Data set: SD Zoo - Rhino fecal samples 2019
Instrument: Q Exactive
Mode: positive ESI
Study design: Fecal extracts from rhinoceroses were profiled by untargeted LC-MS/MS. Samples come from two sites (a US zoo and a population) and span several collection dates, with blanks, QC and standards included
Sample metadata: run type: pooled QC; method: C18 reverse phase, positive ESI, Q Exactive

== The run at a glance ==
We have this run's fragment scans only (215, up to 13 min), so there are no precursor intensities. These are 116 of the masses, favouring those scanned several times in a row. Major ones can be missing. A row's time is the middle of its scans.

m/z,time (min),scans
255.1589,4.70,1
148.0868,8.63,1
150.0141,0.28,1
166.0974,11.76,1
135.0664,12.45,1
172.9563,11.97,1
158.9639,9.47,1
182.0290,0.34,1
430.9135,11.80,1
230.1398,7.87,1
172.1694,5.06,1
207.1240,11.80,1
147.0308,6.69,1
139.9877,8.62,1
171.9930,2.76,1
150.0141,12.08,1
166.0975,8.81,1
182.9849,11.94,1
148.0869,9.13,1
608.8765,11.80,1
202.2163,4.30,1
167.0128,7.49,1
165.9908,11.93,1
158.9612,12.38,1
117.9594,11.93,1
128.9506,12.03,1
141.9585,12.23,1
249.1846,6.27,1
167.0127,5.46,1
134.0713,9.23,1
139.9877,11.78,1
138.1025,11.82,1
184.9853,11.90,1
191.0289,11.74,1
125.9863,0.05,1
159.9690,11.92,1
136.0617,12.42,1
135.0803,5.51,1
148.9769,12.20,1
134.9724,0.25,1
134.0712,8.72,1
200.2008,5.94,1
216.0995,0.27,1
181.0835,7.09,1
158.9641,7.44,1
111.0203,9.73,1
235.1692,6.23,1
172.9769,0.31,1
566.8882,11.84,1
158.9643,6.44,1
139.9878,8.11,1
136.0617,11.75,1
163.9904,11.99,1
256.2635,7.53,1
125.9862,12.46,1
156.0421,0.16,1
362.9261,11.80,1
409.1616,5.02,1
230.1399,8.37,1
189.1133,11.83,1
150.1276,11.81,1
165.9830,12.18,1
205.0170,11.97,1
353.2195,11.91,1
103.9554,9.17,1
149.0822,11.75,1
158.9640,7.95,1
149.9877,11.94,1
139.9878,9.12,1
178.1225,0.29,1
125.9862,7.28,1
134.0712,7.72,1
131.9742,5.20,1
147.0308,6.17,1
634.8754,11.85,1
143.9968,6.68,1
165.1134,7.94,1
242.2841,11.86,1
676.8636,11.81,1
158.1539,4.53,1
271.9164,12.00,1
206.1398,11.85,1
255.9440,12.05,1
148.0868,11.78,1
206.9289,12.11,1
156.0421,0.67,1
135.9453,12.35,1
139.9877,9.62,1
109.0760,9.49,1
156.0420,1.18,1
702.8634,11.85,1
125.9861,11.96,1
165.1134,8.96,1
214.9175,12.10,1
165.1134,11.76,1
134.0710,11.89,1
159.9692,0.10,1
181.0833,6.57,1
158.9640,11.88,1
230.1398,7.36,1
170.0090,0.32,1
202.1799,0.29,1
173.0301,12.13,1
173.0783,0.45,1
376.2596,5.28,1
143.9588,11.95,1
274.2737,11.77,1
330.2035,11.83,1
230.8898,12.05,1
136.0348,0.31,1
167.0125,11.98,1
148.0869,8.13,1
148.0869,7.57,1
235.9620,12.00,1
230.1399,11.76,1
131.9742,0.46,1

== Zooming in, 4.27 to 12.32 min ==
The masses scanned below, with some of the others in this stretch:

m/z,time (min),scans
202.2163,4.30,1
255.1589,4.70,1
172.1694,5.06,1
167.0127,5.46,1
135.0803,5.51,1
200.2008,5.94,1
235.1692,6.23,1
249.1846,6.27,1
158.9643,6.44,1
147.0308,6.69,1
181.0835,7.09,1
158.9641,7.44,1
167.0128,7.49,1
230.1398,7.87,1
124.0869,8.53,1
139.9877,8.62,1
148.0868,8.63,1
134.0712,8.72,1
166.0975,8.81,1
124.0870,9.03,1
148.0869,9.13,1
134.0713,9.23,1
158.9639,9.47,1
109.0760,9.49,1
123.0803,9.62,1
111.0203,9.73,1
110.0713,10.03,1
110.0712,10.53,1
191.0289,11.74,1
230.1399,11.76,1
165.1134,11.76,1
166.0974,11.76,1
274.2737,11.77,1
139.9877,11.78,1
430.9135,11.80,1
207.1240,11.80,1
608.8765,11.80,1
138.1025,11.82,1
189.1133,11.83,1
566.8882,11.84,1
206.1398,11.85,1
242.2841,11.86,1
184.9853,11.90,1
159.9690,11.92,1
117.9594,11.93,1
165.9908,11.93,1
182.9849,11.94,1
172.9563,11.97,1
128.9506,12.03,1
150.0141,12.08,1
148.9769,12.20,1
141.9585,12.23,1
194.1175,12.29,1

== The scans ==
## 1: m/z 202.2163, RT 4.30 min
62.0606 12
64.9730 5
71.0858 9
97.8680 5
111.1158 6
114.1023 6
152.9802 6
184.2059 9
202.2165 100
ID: Ion formula C12H28NO+; adduct and structure open. Confidence 0.96.
Annotated peaks: m/z 202.2165 C12H28NO+ precursor; m/z 184.2059 C12H26N+ (loss of H2O); m/z 71.0858 C5H11+; m/z 62.0606 C2H8NO+
Ranked candidates for C12H27NO [M+H]+: 2-(dipentylamino)ethanol, CCCCCN(CCO)CCCCC: 0.07; 2-(8-methylnonylamino)ethanol, CC(C)CCCCCCCNCCO: 0.04; none of these: 0.89

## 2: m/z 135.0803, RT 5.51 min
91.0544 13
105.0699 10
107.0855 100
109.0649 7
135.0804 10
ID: Ion formula C9H11O+; adduct and structure open. Confidence 1.00. Class: Benzene and substituted derivatives.
Annotated peaks: m/z 135.0804 C9H11O+ precursor; m/z 109.0649 C7H9O+ (loss of C2H2); m/z 107.0855 C8H11+ (loss of CO); m/z 105.0699 C8H9+ (loss of CH2O); m/z 91.0544 C7H7+ (loss of C2H4O)

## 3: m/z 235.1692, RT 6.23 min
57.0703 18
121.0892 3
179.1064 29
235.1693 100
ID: Ion C15H23O2+, likely [M+H]+ of C15H22O2; structure open. Confidence 0.90.
Annotated peaks: m/z 235.1693 C15H23O2+ precursor; m/z 179.1064 C11H15O2+ (loss of C4H8); m/z 57.0703 C4H9+
Ranked candidates for C15H22O2 [M+H]+: 3,5-Ditert-butyl-4-hydroxybenzaldehyde, CC(C)(C)c1cc(C=O)cc(C(C)(C)C)c1O: 0.32; 3,5-Di-tert-butylsalicylaldehyde, CC(C)(C)c1cc(C=O)c(O)c(C(C)(C)C)c1: 0.11; none of these: 0.57

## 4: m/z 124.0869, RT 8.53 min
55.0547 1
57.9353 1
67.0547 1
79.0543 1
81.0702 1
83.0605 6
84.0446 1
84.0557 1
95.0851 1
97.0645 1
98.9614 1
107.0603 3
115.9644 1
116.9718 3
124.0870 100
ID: Ion formula C6H10N3+; adduct and structure open. Confidence 1.00. Class: Diazines.
Annotated peaks: m/z 124.0870 C6H10N3+ precursor; m/z 107.0603 C6H7N2+ (loss of NH3); m/z 84.0557 C3H6N3+ (loss of C3H4); m/z 83.0605 C4H7N2+ (loss of C2H3N); m/z 67.0547 C5H7+ (loss of CH3N3); m/z 55.0547 C4H7+ (loss of C2H3N3)

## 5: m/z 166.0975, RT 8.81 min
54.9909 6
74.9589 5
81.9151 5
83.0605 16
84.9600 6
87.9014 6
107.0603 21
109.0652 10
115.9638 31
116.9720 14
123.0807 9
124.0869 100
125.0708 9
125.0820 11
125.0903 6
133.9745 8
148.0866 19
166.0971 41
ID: Ion C8H12N3O+, likely [M+H]+ of C8H11N3O; structure open. Confidence 0.93.
Annotated peaks: m/z 166.0971 C8H12N3O+ precursor; m/z 148.0866 C8H10N3+ (loss of H2O); m/z 125.0708 C6H9N2O+ (loss of C2H3N); m/z 124.0869 C6H10N3+ (loss of C2H2O); m/z 109.0652 C7H9O+ (loss of CH3N3); m/z 107.0603 C6H7N2+ (loss of C2H5NO); m/z 83.0605 C4H7N2+ (loss of C4H5NO)

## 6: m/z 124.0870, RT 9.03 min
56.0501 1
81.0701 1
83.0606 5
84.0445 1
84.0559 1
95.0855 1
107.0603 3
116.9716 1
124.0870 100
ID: Ion formula C6H10N3+; adduct and structure open. Confidence 1.00. Class: Diazines.
Annotated peaks: m/z 124.0870 C6H10N3+ precursor; m/z 107.0603 C6H7N2+ (loss of NH3); m/z 84.0559 C3H6N3+ (loss of C3H4); m/z 83.0606 C4H7N2+ (loss of C2H3N); m/z 56.0501 C3H6N+ (loss of C3H4N2)

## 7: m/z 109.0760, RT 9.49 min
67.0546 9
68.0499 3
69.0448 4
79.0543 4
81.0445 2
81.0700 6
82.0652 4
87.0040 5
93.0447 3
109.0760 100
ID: Ion formula C6H9N2+; adduct and structure open. Confidence 1.00.
Annotated peaks: m/z 109.0760 C6H9N2+ precursor; m/z 93.0447 C5H5N2+ (loss of CH4); m/z 82.0652 C5H8N+ (loss of HCN); m/z 81.0445 C4H5N2+ (loss of C2H4); m/z 69.0448 C3H5N2+ (loss of C3H4); m/z 68.0499 C4H6N+ (loss of C2H3N); m/z 67.0546 C5H7+ (loss of CH2N2)

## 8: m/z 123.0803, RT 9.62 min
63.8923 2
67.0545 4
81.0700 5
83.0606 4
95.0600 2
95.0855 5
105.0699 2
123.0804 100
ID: Ion C8H11O+, likely [M+H]+ of C8H10O; structure open. Confidence 0.97. Class: Phenols.
Annotated peaks: m/z 123.0804 C8H11O+ precursor; m/z 105.0699 C8H9+ (loss of H2O); m/z 95.0855 C7H11+ (loss of CO); m/z 81.0700 C6H9+ (loss of C2H2O); m/z 67.0545 C5H7+ (loss of C3H4O)
Ranked candidates for C8H10O [M+H]+: 3,4-Xylenol, Cc1ccc(O)cc1C: 0.08; 2,6-Xylenol, Cc1cccc(C)c1O: 0.06; 4-Ethylphenol, CCc1ccc(O)cc1: 0.05; 2,4-dimethylphenol, Cc1ccc(O)c(C)c1: 0.04; 2,3-dimethylphenol, Cc1cccc(O)c1C: 0.04; none of these: 0.73

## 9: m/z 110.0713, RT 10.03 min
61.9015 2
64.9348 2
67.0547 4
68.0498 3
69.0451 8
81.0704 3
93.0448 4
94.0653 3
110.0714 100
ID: Ion formula C5H8N3+; adduct and structure open. Confidence 1.00.
Annotated peaks: m/z 110.0714 C5H8N3+ precursor; m/z 93.0448 C5H5N2+ (loss of NH3); m/z 69.0451 C3H5N2+ (loss of C2H3N); m/z 68.0498 C4H6N+ (loss of CH2N2)

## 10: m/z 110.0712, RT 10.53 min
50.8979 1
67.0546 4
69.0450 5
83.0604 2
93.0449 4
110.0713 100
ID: Ion formula C5H8N3+; adduct and structure open. Confidence 1.00.
Annotated peaks: m/z 110.0713 C5H8N3+ precursor; m/z 93.0449 C5H5N2+ (loss of NH3); m/z 83.0604 C4H7N2+ (loss of HCN); m/z 69.0450 C3H5N2+ (loss of C2H3N)

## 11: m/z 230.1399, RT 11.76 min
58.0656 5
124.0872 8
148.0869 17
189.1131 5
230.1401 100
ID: Ion formula C12H16N5+; adduct and structure open. Confidence 0.97.
Annotated peaks: m/z 230.1401 C12H16N5+ precursor; m/z 189.1131 C10H13N4+ (loss of C2H3N); m/z 148.0869 C8H10N3+ (loss of C4H6N2); m/z 124.0872 C6H10N3+; m/z 58.0656 C3H8N+

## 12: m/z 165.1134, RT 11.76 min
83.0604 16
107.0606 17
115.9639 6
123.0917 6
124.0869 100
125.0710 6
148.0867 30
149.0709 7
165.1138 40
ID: Ion formula C8H13N4+; adduct and structure open. Confidence 1.00.
Annotated peaks: m/z 165.1138 C8H13N4+ precursor; m/z 148.0867 C8H10N3+ (loss of NH3); m/z 124.0869 C6H10N3+ (loss of C2H3N); m/z 123.0917 C7H11N2+ (loss of CH2N2); m/z 107.0606 C6H7N2+ (loss of C2H6N2); m/z 83.0604 C4H7N2+ (loss of C4H6N2)

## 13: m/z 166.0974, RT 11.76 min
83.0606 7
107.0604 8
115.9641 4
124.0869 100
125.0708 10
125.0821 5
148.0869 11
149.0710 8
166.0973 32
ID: Ion formula C8H12N3O+; adduct and structure open. Confidence 0.99.
Annotated peaks: m/z 166.0973 C8H12N3O+ precursor; m/z 149.0710 C8H9N2O+ (loss of NH3); m/z 148.0869 C8H10N3+ (loss of H2O); m/z 125.0708 C6H9N2O+ (loss of C2H3N); m/z 124.0869 C6H10N3+ (loss of C2H2O); m/z 107.0604 C6H7N2+ (loss of C2H5NO); m/z 83.0606 C4H7N2+ (loss of C4H5NO)

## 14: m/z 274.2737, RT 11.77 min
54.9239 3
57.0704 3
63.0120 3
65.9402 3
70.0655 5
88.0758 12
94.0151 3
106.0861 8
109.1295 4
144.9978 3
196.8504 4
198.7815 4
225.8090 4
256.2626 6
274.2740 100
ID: Ion C16H36NO2+, likely [M+H]+ of C16H35NO2; structure open. Confidence 0.94.
Annotated peaks: m/z 274.2740 C16H36NO2+ precursor; m/z 256.2626 C16H34NO+ (loss of H2O); m/z 106.0861 C4H12NO2+; m/z 88.0758 C4H10NO+; m/z 70.0655 C4H8N+; m/z 57.0704 C4H9+
Ranked candidates: Lauryldiethanolamine, CCCCCCCCCCCCN(CCO)CCO as [M+H]+: 0.44; Palmitic acid, CCCCCCCCCCCCCCCC(=O)O as [M+NH4]+: 0.42; none of these: 0.14

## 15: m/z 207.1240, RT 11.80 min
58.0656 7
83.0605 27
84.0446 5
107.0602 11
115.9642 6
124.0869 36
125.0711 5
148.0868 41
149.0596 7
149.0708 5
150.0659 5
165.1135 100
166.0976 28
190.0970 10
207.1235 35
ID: Ion formula C10H15N4O+; adduct and structure open. Confidence 1.00.
Annotated peaks: m/z 207.1235 C10H15N4O+ precursor; m/z 190.0970 C10H12N3O+ (loss of NH3); m/z 166.0976 C8H12N3O+ (loss of C2H3N); m/z 165.1135 C8H13N4+ (loss of C2H2O); m/z 150.0659 C7H8N3O+ (loss of C3H7N); m/z 149.0708 C8H9N2O+ (loss of C2H6N2); m/z 148.0868 C8H10N3+ (loss of C2H5NO); m/z 125.0711 C6H9N2O+ (loss of C4H6N2); m/z 124.0869 C6H10N3+ (loss of C4H5NO); m/z 107.0602 C6H7N2+; m/z 84.0446 C4H6NO+; m/z 83.0605 C4H7N2+; m/z 58.0656 C3H8N+

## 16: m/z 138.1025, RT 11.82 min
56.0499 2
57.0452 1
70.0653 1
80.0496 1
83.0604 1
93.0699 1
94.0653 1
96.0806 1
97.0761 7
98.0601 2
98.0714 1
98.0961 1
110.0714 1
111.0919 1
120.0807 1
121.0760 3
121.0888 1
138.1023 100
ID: Ion formula C7H12N3+; adduct and structure open. Confidence 1.00.
Annotated peaks: m/z 138.1023 C7H12N3+ precursor; m/z 121.0760 C7H9N2+ (loss of NH3); m/z 111.0919 C6H11N2+ (loss of HCN); m/z 110.0714 C5H8N3+ (loss of C2H4); m/z 98.0961 C6H12N+ (loss of CN2); m/z 98.0714 C4H8N3+ (loss of C3H4); m/z 97.0761 C5H9N2+ (loss of C2H3N); m/z 96.0806 C6H10N+ (loss of CH2N2); m/z 94.0653 C6H8N+ (loss of CH4N2); m/z 83.0604 C4H7N2+ (loss of C3H5N); m/z 80.0496 C5H6N+ (loss of C2H6N2); m/z 70.0653 C4H8N+ (loss of C3H4N2); m/z 57.0452 C2H5N2+ (loss of C5H7N); m/z 56.0499 C3H6N+ (loss of C4H6N2)

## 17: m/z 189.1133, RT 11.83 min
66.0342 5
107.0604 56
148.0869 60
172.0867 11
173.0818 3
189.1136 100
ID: Ion formula C10H13N4+; adduct and structure open. Confidence 0.99.
Annotated peaks: m/z 189.1136 C10H13N4+ precursor; m/z 173.0818 C9H9N4+ (loss of CH4); m/z 172.0867 C10H10N3+ (loss of NH3); m/z 148.0869 C8H10N3+ (loss of C2H3N); m/z 107.0604 C6H7N2+ (loss of C4H6N2); m/z 66.0342 C4H4N+

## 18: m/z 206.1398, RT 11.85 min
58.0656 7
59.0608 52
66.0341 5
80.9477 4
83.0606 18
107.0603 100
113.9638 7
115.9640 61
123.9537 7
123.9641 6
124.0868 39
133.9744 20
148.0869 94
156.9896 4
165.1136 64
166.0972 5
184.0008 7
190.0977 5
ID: Ion formula C10H16N5+; adduct and structure open. Confidence 0.90.
Annotated peaks: m/z 165.1136 C8H13N4+ (loss of C2H3N); m/z 148.0869 C8H10N3+ (loss of C2H6N2); m/z 124.0868 C6H10N3+ (loss of C4H6N2); m/z 107.0603 C6H7N2+ (loss of C4H9N3); m/z 83.0606 C4H7N2+; m/z 66.0341 C4H4N+; m/z 59.0608 C2H7N2+; m/z 58.0656 C3H8N+

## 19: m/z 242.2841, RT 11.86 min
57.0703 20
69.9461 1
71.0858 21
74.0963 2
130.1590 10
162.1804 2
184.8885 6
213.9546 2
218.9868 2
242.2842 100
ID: Ion formula C16H36N+; adduct and structure open. Confidence 1.00. Class: Organonitrogen compounds.
Annotated peaks: m/z 242.2842 C16H36N+ precursor; m/z 130.1590 C8H20N+; m/z 74.0963 C4H12N+; m/z 71.0858 C5H11+; m/z 57.0703 C4H9+

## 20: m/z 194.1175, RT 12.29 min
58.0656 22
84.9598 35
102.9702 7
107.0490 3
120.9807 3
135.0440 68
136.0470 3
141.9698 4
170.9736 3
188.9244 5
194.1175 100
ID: Ion formula C11H16NO2+; adduct and structure open. Confidence 1.00.
Annotated peaks: m/z 194.1175 C11H16NO2+ precursor; m/z 135.0440 C8H7O2+ (loss of C3H9N); m/z 107.0490 C7H7O+ (loss of C4H9NO); m/z 58.0656 C3H8N+
Ranked candidates for C11H16NO2 [M]+: (4-carboxyphenyl)methyl-trimethylazanium, C[N+](C)(C)Cc1ccc(C(=O)O)cc1: 0.33; (3-carboxyphenyl)methyl-trimethylazanium, C[N+](C)(C)Cc1cccc(C(=O)O)c1: 0.05; none of these: 0.62

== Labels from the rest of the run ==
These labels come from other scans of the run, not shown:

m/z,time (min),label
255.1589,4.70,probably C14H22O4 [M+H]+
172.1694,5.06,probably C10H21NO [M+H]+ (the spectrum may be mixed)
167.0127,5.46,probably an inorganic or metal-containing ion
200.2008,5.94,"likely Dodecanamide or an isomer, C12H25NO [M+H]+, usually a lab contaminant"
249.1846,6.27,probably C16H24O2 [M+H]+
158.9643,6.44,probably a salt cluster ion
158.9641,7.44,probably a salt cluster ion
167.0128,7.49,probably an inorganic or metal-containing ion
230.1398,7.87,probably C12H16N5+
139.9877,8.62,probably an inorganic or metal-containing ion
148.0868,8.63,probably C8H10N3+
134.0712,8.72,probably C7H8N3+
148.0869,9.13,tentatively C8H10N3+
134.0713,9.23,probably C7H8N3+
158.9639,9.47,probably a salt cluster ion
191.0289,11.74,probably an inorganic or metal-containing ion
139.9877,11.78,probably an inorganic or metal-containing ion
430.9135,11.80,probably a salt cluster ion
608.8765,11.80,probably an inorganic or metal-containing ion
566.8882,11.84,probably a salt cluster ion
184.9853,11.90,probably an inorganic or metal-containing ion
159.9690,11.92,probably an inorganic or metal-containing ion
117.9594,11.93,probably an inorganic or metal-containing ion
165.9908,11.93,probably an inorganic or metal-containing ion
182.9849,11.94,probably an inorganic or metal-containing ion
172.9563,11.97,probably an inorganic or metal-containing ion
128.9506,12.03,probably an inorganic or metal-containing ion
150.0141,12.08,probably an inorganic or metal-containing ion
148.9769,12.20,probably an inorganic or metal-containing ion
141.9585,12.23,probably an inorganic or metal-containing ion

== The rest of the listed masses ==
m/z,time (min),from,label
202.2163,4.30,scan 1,C12H28NO+
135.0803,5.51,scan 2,C9H11O+
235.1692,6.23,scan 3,probably C15H22O2 [M+H]+
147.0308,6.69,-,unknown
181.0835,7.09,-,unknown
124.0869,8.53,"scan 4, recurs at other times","C6H10N3+ (perhaps background, or a peak's tail)"
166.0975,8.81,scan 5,probably C8H11N3O [M+H]+
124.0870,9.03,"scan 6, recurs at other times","C6H10N3+ (perhaps background, or a peak's tail)"
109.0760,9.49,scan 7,C6H9N2+
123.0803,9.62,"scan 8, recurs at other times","probably C8H10O [M+H]+ (perhaps background, or a peak's tail)"
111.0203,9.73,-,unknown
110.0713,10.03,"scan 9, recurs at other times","C5H8N3+ (perhaps background, or a peak's tail)"
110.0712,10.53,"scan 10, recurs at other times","C5H8N3+ (perhaps background, or a peak's tail)"
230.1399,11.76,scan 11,C12H16N5+
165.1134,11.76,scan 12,C8H13N4+
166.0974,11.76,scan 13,C8H12N3O+
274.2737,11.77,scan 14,probably C16H35NO2 [M+H]+
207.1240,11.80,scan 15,C10H15N4O+
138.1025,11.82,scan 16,C7H12N3+
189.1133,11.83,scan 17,C10H13N4+
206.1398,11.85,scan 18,C10H16N5+
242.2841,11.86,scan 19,C16H36N+
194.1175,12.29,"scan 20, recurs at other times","C11H16NO2+ (perhaps background, or a peak's tail)"